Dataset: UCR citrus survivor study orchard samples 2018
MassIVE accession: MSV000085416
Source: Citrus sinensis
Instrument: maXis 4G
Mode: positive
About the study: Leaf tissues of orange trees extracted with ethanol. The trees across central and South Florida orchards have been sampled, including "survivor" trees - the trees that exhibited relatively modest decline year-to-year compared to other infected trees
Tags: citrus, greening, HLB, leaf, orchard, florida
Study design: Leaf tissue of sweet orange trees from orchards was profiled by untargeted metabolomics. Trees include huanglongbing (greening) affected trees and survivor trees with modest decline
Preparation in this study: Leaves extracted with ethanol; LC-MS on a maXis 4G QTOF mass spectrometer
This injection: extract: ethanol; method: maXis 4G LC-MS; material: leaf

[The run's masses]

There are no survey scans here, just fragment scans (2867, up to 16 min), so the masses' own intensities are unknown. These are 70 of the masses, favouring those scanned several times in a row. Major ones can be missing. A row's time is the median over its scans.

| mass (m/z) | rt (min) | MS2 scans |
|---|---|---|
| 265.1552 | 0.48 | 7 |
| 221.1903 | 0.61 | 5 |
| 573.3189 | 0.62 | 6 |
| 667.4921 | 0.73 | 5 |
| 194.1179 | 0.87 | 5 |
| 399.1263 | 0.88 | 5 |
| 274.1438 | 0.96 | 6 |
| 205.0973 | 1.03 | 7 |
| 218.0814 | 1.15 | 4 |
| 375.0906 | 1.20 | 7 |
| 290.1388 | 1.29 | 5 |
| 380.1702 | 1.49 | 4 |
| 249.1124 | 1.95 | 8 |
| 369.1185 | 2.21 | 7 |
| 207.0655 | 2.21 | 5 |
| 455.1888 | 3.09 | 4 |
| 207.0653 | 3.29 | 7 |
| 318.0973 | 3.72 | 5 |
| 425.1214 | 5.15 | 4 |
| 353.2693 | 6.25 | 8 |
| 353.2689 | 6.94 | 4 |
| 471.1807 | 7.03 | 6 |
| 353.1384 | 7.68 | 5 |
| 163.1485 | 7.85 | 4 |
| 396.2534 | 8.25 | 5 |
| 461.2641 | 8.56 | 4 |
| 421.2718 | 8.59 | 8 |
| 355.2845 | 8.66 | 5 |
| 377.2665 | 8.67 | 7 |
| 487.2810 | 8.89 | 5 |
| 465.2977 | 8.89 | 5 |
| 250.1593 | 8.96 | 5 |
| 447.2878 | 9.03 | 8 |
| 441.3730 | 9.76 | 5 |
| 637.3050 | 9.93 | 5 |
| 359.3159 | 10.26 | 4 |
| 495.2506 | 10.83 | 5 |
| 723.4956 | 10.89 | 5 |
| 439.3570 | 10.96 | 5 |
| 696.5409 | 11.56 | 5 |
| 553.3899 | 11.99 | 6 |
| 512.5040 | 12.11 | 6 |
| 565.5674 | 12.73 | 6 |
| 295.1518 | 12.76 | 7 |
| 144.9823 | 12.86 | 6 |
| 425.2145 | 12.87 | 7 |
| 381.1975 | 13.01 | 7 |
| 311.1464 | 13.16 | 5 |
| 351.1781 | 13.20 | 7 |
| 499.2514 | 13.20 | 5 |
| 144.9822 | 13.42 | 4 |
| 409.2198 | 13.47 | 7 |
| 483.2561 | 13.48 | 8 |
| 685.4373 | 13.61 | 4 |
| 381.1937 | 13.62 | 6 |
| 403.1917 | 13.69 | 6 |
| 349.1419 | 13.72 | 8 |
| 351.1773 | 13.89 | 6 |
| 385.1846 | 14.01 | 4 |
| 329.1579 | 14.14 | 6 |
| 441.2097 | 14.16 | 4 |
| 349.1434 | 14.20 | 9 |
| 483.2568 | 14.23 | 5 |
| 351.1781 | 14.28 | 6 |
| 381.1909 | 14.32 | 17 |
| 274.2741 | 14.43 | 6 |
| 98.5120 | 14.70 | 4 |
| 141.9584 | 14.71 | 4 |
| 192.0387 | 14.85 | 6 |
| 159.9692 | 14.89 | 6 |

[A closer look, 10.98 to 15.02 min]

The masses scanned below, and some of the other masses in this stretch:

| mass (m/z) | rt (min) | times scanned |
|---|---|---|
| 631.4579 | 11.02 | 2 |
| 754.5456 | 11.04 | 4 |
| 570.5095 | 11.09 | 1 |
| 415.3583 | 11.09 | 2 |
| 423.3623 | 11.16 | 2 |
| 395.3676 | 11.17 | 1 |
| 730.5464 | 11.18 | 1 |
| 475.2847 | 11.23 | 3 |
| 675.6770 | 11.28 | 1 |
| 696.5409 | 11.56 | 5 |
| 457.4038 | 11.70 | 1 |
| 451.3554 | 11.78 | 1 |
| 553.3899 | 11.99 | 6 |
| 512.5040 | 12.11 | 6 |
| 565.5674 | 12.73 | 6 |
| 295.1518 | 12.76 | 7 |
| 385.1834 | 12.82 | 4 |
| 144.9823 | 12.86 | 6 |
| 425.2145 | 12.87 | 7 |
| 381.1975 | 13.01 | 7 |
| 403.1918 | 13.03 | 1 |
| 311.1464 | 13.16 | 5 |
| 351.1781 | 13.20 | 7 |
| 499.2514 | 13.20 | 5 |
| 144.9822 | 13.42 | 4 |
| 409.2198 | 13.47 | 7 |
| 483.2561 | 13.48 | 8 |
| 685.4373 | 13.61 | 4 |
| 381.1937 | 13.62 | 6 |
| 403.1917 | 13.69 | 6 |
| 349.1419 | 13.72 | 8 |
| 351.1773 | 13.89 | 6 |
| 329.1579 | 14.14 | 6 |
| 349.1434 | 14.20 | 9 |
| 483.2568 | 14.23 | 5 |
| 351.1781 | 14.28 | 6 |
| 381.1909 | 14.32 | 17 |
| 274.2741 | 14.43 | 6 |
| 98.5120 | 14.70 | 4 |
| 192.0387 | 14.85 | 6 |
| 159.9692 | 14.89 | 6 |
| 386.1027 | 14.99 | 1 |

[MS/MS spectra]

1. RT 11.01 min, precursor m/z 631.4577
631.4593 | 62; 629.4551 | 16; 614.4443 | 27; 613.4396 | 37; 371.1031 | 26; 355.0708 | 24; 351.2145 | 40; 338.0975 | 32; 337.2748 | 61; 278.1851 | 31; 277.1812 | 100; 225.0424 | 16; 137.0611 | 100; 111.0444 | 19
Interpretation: Tentative composition C38H63O7+. This scan alone may not settle the call.

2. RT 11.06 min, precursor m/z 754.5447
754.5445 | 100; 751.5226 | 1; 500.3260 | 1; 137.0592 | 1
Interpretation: Tentative composition C40H77NNaO10+. This scan alone may not settle the call.

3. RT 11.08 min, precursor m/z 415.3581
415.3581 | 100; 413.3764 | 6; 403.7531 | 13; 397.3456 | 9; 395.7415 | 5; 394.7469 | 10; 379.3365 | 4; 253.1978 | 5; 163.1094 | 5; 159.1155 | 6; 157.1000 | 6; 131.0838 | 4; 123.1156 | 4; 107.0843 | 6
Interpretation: Tentative composition C28H47O2+.

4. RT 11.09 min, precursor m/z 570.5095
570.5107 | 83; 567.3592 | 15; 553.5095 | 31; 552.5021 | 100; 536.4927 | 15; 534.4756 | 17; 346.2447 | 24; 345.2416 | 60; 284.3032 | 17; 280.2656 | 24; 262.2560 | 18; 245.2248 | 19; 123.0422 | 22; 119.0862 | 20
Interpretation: Tentative composition C34H68NO5+. This scan alone may not settle the call.

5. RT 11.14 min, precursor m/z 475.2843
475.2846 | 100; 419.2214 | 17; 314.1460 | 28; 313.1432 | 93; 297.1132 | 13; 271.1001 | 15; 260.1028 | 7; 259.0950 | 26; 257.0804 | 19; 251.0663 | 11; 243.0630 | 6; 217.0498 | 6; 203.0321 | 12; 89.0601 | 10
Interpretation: Neutral losses: C4H8 to 419.2214. Low-mass fragments fit 89.0601 C4H9O2+.

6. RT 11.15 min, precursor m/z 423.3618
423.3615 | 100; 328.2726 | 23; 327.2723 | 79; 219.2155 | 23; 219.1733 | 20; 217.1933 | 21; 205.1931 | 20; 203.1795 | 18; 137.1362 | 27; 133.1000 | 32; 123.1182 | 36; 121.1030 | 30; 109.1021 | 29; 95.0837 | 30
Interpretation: The ion is C30H47O+. This scan alone may not settle the call.

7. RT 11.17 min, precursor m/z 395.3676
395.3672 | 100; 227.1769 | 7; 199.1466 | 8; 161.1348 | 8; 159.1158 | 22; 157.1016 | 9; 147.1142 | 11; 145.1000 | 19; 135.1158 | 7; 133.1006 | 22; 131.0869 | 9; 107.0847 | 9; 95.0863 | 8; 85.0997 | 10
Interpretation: Tentative composition C29H47+. This scan alone may not settle the call.

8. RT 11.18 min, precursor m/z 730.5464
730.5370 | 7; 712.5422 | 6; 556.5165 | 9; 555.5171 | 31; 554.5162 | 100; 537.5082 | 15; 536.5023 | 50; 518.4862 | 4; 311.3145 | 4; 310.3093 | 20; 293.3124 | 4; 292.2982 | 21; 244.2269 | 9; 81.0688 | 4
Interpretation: [M+H]+ of C40H75NO10; a weak lead is CCCCCCC=CCCCCCCCCCC(O)C(COC1OC(C(=O)O)C(O)C(O)C1O)NC(=O)C(O)CCCCCCCCCCCC or something close to it. Class: Sphingolipids.
Fragment ions:
- 554.5162 C34H68NO4+ loss of C6H8O6
- 536.5023 C34H66NO3+ loss of C6H10O7
- 310.3093 C20H40NO+
- 244.2269 C14H30NO2+

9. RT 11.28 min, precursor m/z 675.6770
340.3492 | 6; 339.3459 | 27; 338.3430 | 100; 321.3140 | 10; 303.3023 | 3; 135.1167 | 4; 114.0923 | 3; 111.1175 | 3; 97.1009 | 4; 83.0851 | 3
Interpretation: The ion is C44H87N2O2+. Class: Fatty Acyls.
Fragment ions:
- 338.3430 C22H44NO+
- 321.3140 C22H41O+
- 135.1167 C10H15+

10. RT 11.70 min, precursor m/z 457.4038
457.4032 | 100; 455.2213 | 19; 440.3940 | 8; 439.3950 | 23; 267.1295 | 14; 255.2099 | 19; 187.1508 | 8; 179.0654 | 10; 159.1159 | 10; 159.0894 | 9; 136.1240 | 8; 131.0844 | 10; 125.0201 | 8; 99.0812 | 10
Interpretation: The ion is C31H53O2+.

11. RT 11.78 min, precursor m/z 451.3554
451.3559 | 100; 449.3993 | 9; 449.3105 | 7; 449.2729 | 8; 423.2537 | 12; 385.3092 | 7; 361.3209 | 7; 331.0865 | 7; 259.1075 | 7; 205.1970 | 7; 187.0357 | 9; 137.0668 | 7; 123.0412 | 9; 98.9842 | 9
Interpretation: Tentative composition C29H48NaO2+. This ion alone may not settle the call.

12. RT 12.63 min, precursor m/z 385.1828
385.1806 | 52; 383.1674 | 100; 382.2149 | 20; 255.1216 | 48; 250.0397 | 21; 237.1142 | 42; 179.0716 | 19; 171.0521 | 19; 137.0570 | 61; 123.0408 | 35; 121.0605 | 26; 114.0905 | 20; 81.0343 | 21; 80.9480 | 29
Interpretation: Unknown.

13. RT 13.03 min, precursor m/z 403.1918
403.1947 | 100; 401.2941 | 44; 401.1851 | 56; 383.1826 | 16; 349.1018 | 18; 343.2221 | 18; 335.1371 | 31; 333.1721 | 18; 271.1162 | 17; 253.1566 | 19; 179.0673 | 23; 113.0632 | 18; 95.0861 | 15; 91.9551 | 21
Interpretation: Low-mass fragments fit 95.0861 C7H11+.

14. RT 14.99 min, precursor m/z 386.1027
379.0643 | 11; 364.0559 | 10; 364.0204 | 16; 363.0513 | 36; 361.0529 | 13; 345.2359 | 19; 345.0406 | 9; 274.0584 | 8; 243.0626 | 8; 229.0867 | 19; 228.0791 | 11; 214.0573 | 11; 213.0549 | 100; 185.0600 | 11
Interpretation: Tentative composition C23H16NO5+.

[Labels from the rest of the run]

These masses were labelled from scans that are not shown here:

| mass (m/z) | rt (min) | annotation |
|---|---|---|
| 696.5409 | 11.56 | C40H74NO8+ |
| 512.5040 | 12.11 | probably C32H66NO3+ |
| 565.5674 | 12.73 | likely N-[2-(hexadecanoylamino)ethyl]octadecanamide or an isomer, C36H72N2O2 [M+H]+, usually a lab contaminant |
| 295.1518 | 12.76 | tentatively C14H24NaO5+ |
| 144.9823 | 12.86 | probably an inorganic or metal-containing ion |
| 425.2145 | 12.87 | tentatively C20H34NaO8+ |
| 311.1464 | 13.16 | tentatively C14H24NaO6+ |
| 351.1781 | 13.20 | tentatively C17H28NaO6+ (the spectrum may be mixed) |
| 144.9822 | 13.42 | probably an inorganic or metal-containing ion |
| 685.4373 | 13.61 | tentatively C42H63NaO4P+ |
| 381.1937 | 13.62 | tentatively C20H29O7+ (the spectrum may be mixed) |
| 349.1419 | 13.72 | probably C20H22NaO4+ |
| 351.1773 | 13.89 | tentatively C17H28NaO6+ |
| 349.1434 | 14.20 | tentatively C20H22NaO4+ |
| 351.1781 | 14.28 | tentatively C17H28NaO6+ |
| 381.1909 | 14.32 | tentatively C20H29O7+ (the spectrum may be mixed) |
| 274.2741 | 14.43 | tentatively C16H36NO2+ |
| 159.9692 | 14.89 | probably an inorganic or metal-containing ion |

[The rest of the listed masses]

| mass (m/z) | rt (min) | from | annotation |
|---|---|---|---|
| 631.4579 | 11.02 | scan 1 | tentatively C38H63O7+ |
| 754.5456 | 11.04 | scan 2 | tentatively C40H77NNaO10+ |
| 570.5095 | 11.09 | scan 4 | tentatively C34H68NO5+ |
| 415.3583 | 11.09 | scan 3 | tentatively C28H47O2+ |
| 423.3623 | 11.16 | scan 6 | probably C30H47O+ |
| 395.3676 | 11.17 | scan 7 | tentatively C29H47+ |
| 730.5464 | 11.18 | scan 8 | tentatively CCCCCCC=CCCCCCCCCCC(O)C(COC1OC(C(=O)O)C(O)C(O)C1O)NC(=O)C(O)CCCCCCCCCCCC or an isomer, C40H75NO10 [M+H]+ |
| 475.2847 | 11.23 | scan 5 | unlabelled |
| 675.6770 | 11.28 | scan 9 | C44H87N2O2+ |
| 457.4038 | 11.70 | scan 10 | probably C31H53O2+ |
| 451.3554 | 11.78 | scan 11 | tentatively C29H48NaO2+ |
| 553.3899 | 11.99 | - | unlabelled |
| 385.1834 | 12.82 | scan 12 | unlabelled |
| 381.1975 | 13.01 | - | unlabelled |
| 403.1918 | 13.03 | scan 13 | unlabelled |
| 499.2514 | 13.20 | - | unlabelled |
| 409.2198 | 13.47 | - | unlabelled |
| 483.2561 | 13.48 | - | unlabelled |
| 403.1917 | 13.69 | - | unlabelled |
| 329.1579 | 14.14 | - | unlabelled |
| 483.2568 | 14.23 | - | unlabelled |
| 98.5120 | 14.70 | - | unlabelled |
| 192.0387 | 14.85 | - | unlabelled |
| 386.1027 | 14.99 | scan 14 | tentatively C23H16NO5+ |